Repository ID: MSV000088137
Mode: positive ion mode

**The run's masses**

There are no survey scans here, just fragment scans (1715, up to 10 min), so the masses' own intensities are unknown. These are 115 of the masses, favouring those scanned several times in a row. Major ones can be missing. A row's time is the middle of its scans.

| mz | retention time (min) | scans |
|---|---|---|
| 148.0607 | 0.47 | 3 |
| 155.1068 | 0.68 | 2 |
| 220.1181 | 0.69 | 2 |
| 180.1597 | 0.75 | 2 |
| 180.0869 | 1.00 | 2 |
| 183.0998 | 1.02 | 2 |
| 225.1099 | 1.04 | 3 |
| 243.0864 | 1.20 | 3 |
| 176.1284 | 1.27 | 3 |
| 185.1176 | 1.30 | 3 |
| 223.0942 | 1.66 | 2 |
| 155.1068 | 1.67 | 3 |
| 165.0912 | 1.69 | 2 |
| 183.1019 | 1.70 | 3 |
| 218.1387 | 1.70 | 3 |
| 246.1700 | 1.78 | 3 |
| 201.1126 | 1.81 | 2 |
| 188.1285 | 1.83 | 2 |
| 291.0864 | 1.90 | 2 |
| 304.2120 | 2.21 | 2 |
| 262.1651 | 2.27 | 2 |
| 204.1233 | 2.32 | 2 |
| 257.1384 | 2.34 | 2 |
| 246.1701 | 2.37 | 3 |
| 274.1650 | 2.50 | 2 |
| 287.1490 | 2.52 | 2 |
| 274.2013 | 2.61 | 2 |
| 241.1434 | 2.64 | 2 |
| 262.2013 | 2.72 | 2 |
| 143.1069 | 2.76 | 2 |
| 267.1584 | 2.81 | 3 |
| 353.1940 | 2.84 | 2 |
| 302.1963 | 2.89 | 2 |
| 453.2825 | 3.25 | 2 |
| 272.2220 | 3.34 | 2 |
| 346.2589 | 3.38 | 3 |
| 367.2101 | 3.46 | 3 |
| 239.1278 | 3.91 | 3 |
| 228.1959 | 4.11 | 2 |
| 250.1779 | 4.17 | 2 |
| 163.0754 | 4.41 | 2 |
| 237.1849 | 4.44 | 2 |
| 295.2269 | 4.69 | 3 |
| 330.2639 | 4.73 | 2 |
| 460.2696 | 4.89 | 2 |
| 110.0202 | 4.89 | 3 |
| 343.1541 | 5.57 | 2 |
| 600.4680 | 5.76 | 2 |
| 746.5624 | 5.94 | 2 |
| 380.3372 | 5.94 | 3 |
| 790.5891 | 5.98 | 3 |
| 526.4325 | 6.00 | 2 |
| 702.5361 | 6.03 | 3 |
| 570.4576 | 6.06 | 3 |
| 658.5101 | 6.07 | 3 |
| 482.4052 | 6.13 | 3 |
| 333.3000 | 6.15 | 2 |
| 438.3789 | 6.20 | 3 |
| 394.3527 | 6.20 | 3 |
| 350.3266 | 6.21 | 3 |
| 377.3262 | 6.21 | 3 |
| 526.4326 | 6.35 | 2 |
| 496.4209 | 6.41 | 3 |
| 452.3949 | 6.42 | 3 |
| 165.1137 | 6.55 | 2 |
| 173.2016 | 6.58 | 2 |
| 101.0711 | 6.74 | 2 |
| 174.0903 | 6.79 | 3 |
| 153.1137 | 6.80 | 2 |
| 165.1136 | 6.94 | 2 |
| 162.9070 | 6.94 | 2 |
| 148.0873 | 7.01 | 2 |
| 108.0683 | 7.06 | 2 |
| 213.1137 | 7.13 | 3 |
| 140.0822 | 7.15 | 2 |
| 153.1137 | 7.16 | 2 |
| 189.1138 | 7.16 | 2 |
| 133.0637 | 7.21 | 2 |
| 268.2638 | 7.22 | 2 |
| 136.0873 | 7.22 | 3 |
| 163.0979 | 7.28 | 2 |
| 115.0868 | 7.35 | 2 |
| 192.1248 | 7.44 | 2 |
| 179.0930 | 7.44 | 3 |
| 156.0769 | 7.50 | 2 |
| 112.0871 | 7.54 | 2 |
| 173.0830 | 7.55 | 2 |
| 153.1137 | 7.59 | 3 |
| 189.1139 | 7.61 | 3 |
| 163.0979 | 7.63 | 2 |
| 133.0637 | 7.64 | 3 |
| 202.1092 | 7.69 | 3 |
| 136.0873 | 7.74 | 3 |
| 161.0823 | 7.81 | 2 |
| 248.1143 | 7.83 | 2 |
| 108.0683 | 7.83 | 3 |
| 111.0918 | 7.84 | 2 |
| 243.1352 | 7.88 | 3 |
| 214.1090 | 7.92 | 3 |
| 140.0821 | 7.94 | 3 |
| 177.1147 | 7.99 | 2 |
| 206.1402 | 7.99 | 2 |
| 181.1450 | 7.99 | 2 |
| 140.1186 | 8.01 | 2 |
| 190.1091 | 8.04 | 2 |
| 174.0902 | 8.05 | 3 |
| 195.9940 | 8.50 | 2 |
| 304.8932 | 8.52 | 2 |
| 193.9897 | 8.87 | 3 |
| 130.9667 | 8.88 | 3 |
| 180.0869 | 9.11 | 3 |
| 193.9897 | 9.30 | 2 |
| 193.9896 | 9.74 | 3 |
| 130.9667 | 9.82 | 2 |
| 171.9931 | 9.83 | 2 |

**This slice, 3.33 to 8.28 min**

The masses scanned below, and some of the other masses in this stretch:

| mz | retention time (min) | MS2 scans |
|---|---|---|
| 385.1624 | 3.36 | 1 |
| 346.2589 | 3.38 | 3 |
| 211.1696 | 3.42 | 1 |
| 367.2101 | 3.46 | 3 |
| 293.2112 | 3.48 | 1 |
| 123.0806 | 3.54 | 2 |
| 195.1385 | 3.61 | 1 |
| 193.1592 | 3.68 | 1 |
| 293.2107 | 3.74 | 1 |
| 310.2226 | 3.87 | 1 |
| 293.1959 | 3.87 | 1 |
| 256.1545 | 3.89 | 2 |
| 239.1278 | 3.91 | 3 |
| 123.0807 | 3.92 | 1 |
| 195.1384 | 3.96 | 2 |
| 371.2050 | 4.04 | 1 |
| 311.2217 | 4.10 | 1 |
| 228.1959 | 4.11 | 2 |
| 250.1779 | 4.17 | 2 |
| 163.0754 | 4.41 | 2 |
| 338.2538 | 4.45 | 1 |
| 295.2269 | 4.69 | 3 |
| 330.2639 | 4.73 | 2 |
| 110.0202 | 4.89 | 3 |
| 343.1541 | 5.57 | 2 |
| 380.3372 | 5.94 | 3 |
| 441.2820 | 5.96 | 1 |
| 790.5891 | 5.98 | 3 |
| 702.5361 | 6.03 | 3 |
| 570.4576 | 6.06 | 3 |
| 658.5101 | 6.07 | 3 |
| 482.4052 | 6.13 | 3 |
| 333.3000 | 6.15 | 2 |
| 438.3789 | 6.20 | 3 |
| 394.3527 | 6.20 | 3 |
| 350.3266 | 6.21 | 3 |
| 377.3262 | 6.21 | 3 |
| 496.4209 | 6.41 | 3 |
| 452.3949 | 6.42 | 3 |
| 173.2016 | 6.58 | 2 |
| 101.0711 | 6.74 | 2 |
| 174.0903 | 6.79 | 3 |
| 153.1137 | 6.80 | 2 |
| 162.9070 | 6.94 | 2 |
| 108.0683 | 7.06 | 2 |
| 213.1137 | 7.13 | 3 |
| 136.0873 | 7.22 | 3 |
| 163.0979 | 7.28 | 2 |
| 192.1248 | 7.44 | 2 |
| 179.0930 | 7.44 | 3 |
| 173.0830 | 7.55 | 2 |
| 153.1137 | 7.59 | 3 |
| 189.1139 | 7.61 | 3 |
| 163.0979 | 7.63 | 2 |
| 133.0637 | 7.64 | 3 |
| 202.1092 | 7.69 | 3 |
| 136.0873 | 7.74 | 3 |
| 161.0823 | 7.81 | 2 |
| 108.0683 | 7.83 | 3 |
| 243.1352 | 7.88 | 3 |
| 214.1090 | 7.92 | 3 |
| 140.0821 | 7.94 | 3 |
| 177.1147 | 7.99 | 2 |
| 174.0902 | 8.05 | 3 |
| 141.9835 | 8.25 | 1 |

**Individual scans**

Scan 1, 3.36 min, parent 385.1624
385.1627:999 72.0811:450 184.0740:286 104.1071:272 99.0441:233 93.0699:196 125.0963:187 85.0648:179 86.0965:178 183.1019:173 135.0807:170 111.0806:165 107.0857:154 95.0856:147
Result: Small ions: 135.0807 C9H11O+, 125.0963 C8H13O+, 111.0806 C7H11O+, 107.0857 C8H11+, 104.1071 C5H14NO+, 99.0441 C5H7O2+, 95.0856 C7H11+, 93.0699 C7H9+, 86.0965 C5H12N+, 85.0648 C5H9O+, 72.0811 C4H10N+. Possible markers: 104.1071 (choline).

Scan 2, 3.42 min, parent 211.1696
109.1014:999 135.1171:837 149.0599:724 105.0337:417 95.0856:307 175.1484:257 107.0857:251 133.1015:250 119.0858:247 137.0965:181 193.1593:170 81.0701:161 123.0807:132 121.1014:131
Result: C13H23O2+; most likely C13H22O2 as [M+H]+. No structure assigned.
Peak formulas, by exact mass:
- 81.0701 C6H9+
- 95.0856 C7H11+
- 107.0857 C8H11+
- 109.1014 C8H13+
- 121.1014 C9H13+
- 123.0807 C8H11O+
- 133.1015 C10H13+
- 135.1171 C10H15+
- 137.0965 C9H13O+
- 175.1484 C13H19+
- 193.1593 C13H21O+

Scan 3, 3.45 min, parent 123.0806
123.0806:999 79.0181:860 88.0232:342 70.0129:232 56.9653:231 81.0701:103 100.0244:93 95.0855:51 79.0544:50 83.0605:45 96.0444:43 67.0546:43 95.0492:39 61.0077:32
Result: C8H11O+; most likely C8H10O as [M+H]+. No structure assigned.
Peak formulas, by exact mass:
- 67.0546 C5H7+
- 79.0181 C5H3O+
- 79.0544 C6H7+
- 81.0701 C6H9+
- 95.0492 C6H7O+
- 95.0855 C7H11+
- 123.0806 C8H11O+ (precursor)

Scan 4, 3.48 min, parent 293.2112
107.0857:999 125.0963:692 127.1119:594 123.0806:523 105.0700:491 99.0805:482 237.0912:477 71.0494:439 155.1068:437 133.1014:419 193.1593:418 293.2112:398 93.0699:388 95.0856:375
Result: Ion formula C18H29O3+; adduct and structure open.
Peak formulas, by exact mass:
- 71.0494 C4H7O+
- 93.0699 C7H9+
- 95.0856 C7H11+
- 99.0805 C6H11O+
- 105.0700 C8H9+
- 107.0857 C8H11+
- 123.0806 C8H11O+
- 125.0963 C8H13O+
- 127.1119 C8H15O+
- 133.1014 C10H13+
- 155.1068 C9H15O2+
- 193.1593 C13H21O+
- 293.2112 C18H29O3+ (precursor)

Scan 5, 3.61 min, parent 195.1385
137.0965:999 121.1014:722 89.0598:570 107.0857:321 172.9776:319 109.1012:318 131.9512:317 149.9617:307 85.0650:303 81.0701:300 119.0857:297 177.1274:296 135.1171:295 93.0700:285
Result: Ion formula C12H19O2+; adduct and structure open.
Peak formulas, by exact mass:
- 81.0701 C6H9+
- 85.0650 C5H9O+
- 93.0700 C7H9+
- 107.0857 C8H11+
- 109.1012 C8H13+
- 119.0857 C9H11+
- 121.1014 C9H13+
- 135.1171 C10H15+
- 137.0965 C9H13O+
- 177.1274 C12H17O+

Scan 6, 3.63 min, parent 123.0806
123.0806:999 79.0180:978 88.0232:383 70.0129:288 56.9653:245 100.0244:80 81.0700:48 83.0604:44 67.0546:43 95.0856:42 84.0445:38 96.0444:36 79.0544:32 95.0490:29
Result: C8H11O+; most likely C8H10O as [M+H]+. No structure assigned.
Peak formulas, by exact mass:
- 67.0546 C5H7+
- 79.0180 C5H3O+
- 81.0700 C6H9+
- 95.0856 C7H11+
- 123.0806 C8H11O+ (precursor)

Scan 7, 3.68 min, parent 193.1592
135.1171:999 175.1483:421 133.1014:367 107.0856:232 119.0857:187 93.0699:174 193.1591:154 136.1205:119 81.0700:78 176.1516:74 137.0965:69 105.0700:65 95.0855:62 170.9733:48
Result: C13H21O+; most likely C13H20O as [M+H]+. No structure assigned.
Structure candidates for C13H20O [M+H]+, most likely first:
- Ionone, CC(=O)C=CC1C(C)=CCCC1(C)C: 0.10
- 1-(3-methyl-6-prop-1-en-2-ylcyclohex-2-en-1-yl)propan-2-one, C=C(C)C1CCC(C)=CC1CC(C)=O: 0.05
- pseudoionone, CC(=O)C=CC=C(C)CCC=C(C)C: 0.04
- other: 0.81
Peak formulas, by exact mass:
- 81.0700 C6H9+
- 93.0699 C7H9+
- 95.0855 C7H11+
- 105.0700 C8H9+
- 107.0856 C8H11+
- 119.0857 C9H11+
- 133.1014 C10H13+
- 135.1171 C10H15+
- 137.0965 C9H13O+
- 175.1483 C13H19+
- 193.1591 C13H21O+ (precursor)

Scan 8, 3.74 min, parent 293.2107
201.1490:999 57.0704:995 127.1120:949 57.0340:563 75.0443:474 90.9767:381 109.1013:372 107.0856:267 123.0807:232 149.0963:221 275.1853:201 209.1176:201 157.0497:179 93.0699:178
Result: Ion formula C18H29O3+; adduct and structure open.
Peak formulas, by exact mass:
- 57.0340 C3H5O+
- 57.0704 C4H9+
- 75.0443 C3H7O2+
- 93.0699 C7H9+
- 107.0856 C8H11+
- 109.1013 C8H13+
- 123.0807 C8H11O+
- 127.1120 C8H15O+
- 149.0963 C10H13O+
- 201.1490 C11H21O3+
- 209.1176 C12H17O3+

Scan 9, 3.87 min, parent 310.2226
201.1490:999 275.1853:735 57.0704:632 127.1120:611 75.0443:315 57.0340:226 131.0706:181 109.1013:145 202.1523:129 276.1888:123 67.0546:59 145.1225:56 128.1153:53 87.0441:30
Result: Tentatively [3-(2,3-dihydroxypropoxy)-2-hydroxypropyl] octanoate, CCCCCCCC(=O)OCC(O)COCC(O)CO or a related isomer (C14H28O6, [M+NH4]+). Likely class: Glycerolipids.
Structure candidates for C14H28O6 [M+NH4]+, most likely first:
- [3-(2,3-dihydroxypropoxy)-2-hydroxypropyl] octanoate, CCCCCCCC(=O)OCC(O)COCC(O)CO: 0.42
- [1-(2,3-dihydroxypropoxy)-3-hydroxypropan-2-yl] octanoate, CCCCCCCC(=O)OC(CO)COCC(O)CO: 0.04
- [2-(2,3-dihydroxypropoxy)-3-hydroxypropyl] octanoate, CCCCCCCC(=O)OCC(CO)OCC(O)CO: 0.03
- other: 0.51
Peak formulas, by exact mass:
- 57.0340 C3H5O+
- 57.0704 C4H9+
- 67.0546 C5H7+
- 75.0443 C3H7O2+
- 109.1013 C8H13+
- 127.1120 C8H15O+
- 131.0706 C6H11O3+
- 145.1225 C8H17O2+
- 201.1490 C11H21O3+
- 275.1853 C14H27O5+

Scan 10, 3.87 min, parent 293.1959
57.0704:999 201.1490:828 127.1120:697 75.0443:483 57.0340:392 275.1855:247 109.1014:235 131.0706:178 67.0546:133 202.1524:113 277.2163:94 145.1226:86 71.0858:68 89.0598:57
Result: Comes out with scan 9, and the two masses fit one molecule, C14H28O6, as [M+NH4]+ there and [M+H]+ here. Tentatively [3-(2,3-dihydroxypropoxy)-2-hydroxypropyl] octanoate, CCCCCCCC(=O)OCC(O)COCC(O)CO or a related isomer (C14H28O6, [M+H]+). Likely class: Glycerolipids.
Structure candidates for C14H28O6 [M+H]+, most likely first:
- [3-(2,3-dihydroxypropoxy)-2-hydroxypropyl] octanoate, CCCCCCCC(=O)OCC(O)COCC(O)CO: 0.38
- [2-(2,3-dihydroxypropoxy)-3-hydroxypropyl] octanoate, CCCCCCCC(=O)OCC(CO)OCC(O)CO: 0.06
- other: 0.56
Peak formulas, by exact mass:
- 57.0340 C3H5O+
- 57.0704 C4H9+
- 67.0546 C5H7+
- 71.0858 C5H11+
- 75.0443 C3H7O2+
- 89.0598 C4H9O2+
- 109.1014 C8H13+
- 127.1120 C8H15O+
- 131.0706 C6H11O3+
- 145.1226 C8H17O2+
- 201.1490 C11H21O3+
- 275.1855 C14H27O5+

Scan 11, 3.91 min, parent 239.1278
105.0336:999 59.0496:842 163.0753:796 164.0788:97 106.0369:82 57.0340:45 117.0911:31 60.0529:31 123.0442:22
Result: C13H19O4+; most likely C13H18O4 as [M+H]+. No structure assigned. Likely class: Benzene and substituted derivatives.
Structure candidates for C13H18O4 [M+H]+, most likely first:
- 1-(1-hydroxypropan-2-yloxy)propan-2-yl benzoate, CC(CO)OCC(C)OC(=O)c1ccccc1: 0.05
- 3-(3-hydroxypropoxy)propyl benzoate, O=C(OCCCOCCCO)c1ccccc1: 0.04
- 1-(2-hydroxypropoxy)propan-2-yl benzoate, CC(O)COCC(C)OC(=O)c1ccccc1: 0.03
- other: 0.88
Peak formulas, by exact mass:
- 57.0340 C3H5O+
- 59.0496 C3H7O+
- 105.0336 C7H5O+
- 163.0753 C10H11O2+

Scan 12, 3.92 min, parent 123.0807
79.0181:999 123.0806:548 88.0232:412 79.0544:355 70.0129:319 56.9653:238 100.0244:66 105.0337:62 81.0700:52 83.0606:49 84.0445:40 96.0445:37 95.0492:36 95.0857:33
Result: Ion formula C8H11O+; adduct and structure open. Possibly formed in the source.
Peak formulas, by exact mass:
- 79.0181 C5H3O+
- 79.0544 C6H7+
- 81.0700 C6H9+
- 123.0806 C8H11O+ (precursor)

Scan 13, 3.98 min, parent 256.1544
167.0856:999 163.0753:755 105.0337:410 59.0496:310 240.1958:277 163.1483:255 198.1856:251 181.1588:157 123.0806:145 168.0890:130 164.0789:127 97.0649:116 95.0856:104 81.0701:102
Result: Comes out with scan 11, and together they fit one molecule, C13H18O4, as [M+H]+ there and [M+NH4]+ here. The ion is then C13H22NO4+.
Peak formulas, by exact mass:
- 59.0496 C3H7O+
- 81.0701 C6H9+
- 95.0856 C7H11+
- 97.0649 C6H9O+
- 105.0337 C7H5O+
- 123.0806 C8H11O+
- 163.0753 C10H11O2+
- 163.1483 C12H19+
- 167.0856 C13H11+
- 181.1588 C12H21O+

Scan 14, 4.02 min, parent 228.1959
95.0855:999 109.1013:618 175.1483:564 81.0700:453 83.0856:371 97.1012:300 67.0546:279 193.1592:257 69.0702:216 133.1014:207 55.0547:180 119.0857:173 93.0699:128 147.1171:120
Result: Ion formula C13H26NO2+; adduct and structure open. Likely class: Fatty Acyls.
Peak formulas, by exact mass:
- 55.0547 C4H7+
- 67.0546 C5H7+
- 69.0702 C5H9+
- 81.0700 C6H9+
- 83.0856 C6H11+
- 93.0699 C7H9+
- 95.0855 C7H11+
- 97.1012 C7H13+
- 109.1013 C8H13+
- 119.0857 C9H11+
- 133.1014 C10H13+
- 147.1171 C11H15+
- 175.1483 C13H19+
- 193.1592 C13H21O+

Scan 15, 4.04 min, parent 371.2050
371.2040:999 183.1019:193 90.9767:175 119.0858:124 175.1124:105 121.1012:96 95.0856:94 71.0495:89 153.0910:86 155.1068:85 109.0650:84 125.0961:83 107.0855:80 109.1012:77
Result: Small ions: 155.1068 C9H15O2+, 125.0961 C8H13O+, 121.1012 C9H13+, 119.0858 C9H11+, 109.1012 C8H13+, 109.0650 C7H9O+, 107.0855 C8H11+, 95.0856 C7H11+, 71.0495 C4H7O+.

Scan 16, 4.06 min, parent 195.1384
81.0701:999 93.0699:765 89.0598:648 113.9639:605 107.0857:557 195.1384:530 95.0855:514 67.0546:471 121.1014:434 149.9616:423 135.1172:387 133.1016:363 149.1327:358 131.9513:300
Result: Ion formula C12H19O2+; adduct and structure open.
Peak formulas, by exact mass:
- 67.0546 C5H7+
- 81.0701 C6H9+
- 93.0699 C7H9+
- 95.0855 C7H11+
- 107.0857 C8H11+
- 121.1014 C9H13+
- 133.1016 C10H13+
- 135.1172 C10H15+
- 149.1327 C11H17+
- 195.1384 C12H19O2+ (precursor)

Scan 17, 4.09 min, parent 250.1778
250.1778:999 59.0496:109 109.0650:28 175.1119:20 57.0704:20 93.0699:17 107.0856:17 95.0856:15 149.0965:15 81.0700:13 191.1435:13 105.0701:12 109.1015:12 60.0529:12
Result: Tentatively 13-aminotridec-8-enoic acid, NCCCCC=CCCCCCCC(=O)O or a related isomer (C13H25NO2, [M+Na]+). Likely class: Fatty Acyls. This ion alone may not settle the call.
Peak formulas, by exact mass:
- 57.0704 C4H9+
- 59.0496 C3H7O+
- 81.0700 C6H9+
- 93.0699 C7H9+
- 95.0856 C7H11+
- 105.0701 C8H9+
- 107.0856 C8H11+
- 109.0650 C7H9O+
- 109.1015 C8H13+
- 149.0965 C10H13O+
- 191.1435 C13H19O+
- 250.1778 C13H25NNaO2+ (precursor)

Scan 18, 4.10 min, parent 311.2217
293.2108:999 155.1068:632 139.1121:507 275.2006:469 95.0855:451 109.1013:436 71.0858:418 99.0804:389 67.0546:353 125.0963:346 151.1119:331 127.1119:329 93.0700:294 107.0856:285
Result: Ion formula C18H31O4+; adduct and structure open.
Peak formulas, by exact mass:
- 67.0546 C5H7+
- 71.0858 C5H11+
- 93.0700 C7H9+
- 95.0855 C7H11+
- 99.0804 C6H11O+
- 107.0856 C8H11+
- 109.1013 C8H13+
- 125.0963 C8H13O+
- 127.1119 C8H15O+
- 139.1121 C9H15O+
- 151.1119 C10H15O+
- 155.1068 C9H15O2+
- 275.2006 C18H27O2+
- 293.2108 C18H29O3+

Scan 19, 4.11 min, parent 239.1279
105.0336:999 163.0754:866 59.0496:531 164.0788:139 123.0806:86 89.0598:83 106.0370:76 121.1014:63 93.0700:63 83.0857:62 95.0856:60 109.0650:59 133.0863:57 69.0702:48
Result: C13H19O4+; most likely C13H18O4 as [M+H]+. No structure assigned. Likely class: Benzene and substituted derivatives.
Structure candidates for C13H18O4 [M+H]+, most likely first:
- 1-(2-hydroxypropoxy)propan-2-yl benzoate, CC(O)COCC(C)OC(=O)c1ccccc1: 0.10
- other: 0.90
Peak formulas, by exact mass:
- 59.0496 C3H7O+
- 69.0702 C5H9+
- 83.0857 C6H11+
- 89.0598 C4H9O2+
- 93.0700 C7H9+
- 95.0856 C7H11+
- 105.0336 C7H5O+
- 109.0650 C7H9O+
- 121.1014 C9H13+
- 123.0806 C8H11O+
- 133.0863 C6H13O3+
- 163.0754 C10H11O2+

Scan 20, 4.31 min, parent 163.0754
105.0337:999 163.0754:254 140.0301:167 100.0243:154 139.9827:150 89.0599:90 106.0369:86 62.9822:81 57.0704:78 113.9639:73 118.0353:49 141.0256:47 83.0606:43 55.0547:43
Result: Ion formula C10H11O2+; adduct and structure open.
Peak formulas, by exact mass:
- 55.0547 C4H7+
- 105.0337 C7H5O+
- 163.0754 C10H11O2+ (precursor)

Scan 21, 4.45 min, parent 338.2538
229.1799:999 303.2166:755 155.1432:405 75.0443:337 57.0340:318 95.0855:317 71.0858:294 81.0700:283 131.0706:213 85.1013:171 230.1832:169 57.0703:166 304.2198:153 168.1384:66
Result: [M+NH4]+ of C16H32O6; best candidate, uncertain: [3-(2,3-dihydroxypropoxy)-2-hydroxypropyl] decanoate, CCCCCCCCCC(=O)OCC(O)COCC(O)CO. Likely class: Glycerolipids.
Structure candidates for C16H32O6 [M+NH4]+, most likely first:
- [3-(2,3-dihydroxypropoxy)-2-hydroxypropyl] decanoate, CCCCCCCCCC(=O)OCC(O)COCC(O)CO: 0.51
- [2-(2,3-dihydroxypropoxy)-3-hydroxypropyl] decanoate, CCCCCCCCCC(=O)OCC(CO)OCC(O)CO: 0.04
- other: 0.45
Peak formulas, by exact mass:
- 57.0340 C3H5O+
- 57.0703 C4H9+
- 71.0858 C5H11+
- 75.0443 C3H7O2+
- 81.0700 C6H9+
- 85.1013 C6H13+
- 95.0855 C7H11+
- 131.0706 C6H11O3+
- 155.1432 C10H19O+
- 168.1384 C10H18NO+
- 229.1799 C13H25O3+
- 303.2166 C16H31O5+

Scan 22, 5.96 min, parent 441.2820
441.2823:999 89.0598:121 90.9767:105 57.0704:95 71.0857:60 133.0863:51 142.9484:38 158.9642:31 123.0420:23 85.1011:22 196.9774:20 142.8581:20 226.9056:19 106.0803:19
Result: Small ions: 133.0863 C6H13O3+, 89.0598 C4H9O2+, 85.1011 C6H13+, 71.0857 C5H11+, 57.0704 C4H9+. Possible markers: 133.0863 (polyethylene glycol unit), 89.0598 (polyethylene glycol unit).

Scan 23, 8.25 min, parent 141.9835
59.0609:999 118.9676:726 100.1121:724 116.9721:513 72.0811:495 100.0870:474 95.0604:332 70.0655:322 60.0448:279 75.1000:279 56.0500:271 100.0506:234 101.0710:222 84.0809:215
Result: No confident match or formula.

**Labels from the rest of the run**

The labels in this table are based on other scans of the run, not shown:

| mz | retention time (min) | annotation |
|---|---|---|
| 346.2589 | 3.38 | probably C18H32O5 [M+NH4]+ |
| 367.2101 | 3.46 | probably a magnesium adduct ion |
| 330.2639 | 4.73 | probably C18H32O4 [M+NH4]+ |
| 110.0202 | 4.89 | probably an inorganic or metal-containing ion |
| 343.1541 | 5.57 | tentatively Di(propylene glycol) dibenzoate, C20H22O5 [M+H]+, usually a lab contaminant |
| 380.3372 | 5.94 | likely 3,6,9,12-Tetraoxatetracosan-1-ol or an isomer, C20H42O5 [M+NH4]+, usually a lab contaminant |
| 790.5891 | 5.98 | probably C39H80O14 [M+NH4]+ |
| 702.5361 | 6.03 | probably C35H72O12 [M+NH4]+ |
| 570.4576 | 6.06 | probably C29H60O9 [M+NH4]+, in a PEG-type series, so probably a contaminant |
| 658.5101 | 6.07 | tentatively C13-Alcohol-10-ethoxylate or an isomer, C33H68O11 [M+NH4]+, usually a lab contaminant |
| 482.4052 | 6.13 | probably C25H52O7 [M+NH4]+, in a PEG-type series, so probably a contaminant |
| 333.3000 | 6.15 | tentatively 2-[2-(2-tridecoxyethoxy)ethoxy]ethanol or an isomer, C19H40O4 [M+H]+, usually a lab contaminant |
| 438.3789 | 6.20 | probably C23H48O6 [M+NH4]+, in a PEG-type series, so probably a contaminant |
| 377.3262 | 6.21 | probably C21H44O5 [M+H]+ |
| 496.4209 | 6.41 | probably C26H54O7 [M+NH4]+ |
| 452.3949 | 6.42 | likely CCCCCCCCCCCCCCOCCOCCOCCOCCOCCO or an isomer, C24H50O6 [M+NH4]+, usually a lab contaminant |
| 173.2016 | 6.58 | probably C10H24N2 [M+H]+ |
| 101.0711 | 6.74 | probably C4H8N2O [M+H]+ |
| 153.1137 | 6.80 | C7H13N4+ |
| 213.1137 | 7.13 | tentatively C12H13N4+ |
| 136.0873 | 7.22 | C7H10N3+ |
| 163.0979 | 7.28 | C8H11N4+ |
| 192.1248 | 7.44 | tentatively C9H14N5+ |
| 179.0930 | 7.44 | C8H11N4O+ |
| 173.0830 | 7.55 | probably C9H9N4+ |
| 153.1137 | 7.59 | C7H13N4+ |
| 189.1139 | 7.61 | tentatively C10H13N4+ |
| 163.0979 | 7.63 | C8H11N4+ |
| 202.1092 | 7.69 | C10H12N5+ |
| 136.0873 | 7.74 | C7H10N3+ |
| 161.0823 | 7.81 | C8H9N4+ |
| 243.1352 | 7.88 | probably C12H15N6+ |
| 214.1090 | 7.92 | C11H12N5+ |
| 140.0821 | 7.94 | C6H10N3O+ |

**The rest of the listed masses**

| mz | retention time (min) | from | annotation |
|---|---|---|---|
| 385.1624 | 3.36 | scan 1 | unassigned |
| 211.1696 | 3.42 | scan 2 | probably C13H22O2 [M+H]+ |
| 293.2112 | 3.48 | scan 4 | C18H29O3+ |
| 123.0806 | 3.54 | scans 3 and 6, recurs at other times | probably C8H10O [M+H]+ (perhaps background, or a peak's tail) |
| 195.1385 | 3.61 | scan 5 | C12H19O2+ |
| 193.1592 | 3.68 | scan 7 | probably C13H20O [M+H]+ |
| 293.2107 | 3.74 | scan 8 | C18H29O3+ |
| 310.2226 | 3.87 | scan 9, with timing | probably [M+NH4]+ of the molecule that gives 293.1959 (C14H28O6) |
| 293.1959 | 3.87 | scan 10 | tentatively [3-(2,3-dihydroxypropoxy)-2-hydroxypropyl] octanoate or an isomer, C14H28O6 [M+H]+ |
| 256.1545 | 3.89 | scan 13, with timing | probably [M+NH4]+ of the molecule that gives 239.1278 (C13H18O4) |
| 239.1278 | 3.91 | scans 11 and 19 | probably C13H18O4 [M+H]+ |
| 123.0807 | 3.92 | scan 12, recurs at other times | C8H11O+ (perhaps background, or a peak's tail) |
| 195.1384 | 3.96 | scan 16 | C12H19O2+ |
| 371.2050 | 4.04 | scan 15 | unassigned |
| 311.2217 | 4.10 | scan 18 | C18H31O4+ |
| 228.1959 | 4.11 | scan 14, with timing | probably [M+H]+ of the molecule that gives 250.1779 (tentatively 13-aminotridec-8-enoic acid or an isomer) |
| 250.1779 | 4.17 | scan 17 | tentatively 13-aminotridec-8-enoic acid or an isomer, C13H25NO2 [M+Na]+ |
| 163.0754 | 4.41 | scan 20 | C10H11O2+ |
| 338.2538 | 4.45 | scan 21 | tentatively [3-(2,3-dihydroxypropoxy)-2-hydroxypropyl] decanoate, C16H32O6 [M+NH4]+ |
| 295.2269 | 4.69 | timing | probably [M+H-H2O]+ of the molecule that gives 330.2639 (C18H32O4) |
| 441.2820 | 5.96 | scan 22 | unassigned |
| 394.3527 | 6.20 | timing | probably [M+NH4]+ of the molecule that gives 377.3262 (C21H44O5) |
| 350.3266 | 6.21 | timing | probably [M+NH4]+ of the molecule that gives 333.3000 (tentatively 2-[2-(2-tridecoxyethoxy)ethoxy]ethanol or an isomer), usually a lab contaminant |
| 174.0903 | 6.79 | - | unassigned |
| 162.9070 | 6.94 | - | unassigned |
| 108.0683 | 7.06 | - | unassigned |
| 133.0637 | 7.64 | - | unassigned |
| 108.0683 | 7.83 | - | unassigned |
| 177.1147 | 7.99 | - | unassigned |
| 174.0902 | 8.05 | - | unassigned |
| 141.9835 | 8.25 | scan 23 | unassigned |

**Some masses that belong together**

- At 3.87 min, 2 masses probably come from one molecule, tentatively [3-(2,3-dihydroxypropoxy)-2-hydroxypropyl] octanoate or an isomer (C14H28O6): 293.1959 [M+H]+ and 310.2226 [M+NH4]+.
- At 3.91 min, 2 masses probably come from one molecule, C13H18O4: 239.1278 [M+H]+ and 256.1545 [M+NH4]+.
- At 4.17 min, 2 masses probably come from one molecule, tentatively 13-aminotridec-8-enoic acid or an isomer (C13H25NO2): 250.1779 [M+Na]+ and 228.1959 [M+H]+.
- At 4.73 min, 2 masses probably come from one molecule, C18H32O4: 330.2639 [M+NH4]+ and 295.2269 [M+H-H2O]+.
- At 6.15 min, 2 masses probably come from one molecule, tentatively 2-[2-(2-tridecoxyethoxy)ethoxy]ethanol or an isomer (C19H40O4), usually a lab contaminant: 333.3000 [M+H]+ and 350.3266 [M+NH4]+.
- At 6.21 min, 2 masses probably come from one molecule, C21H44O5: 377.3262 [M+H]+ and 394.3527 [M+NH4]+.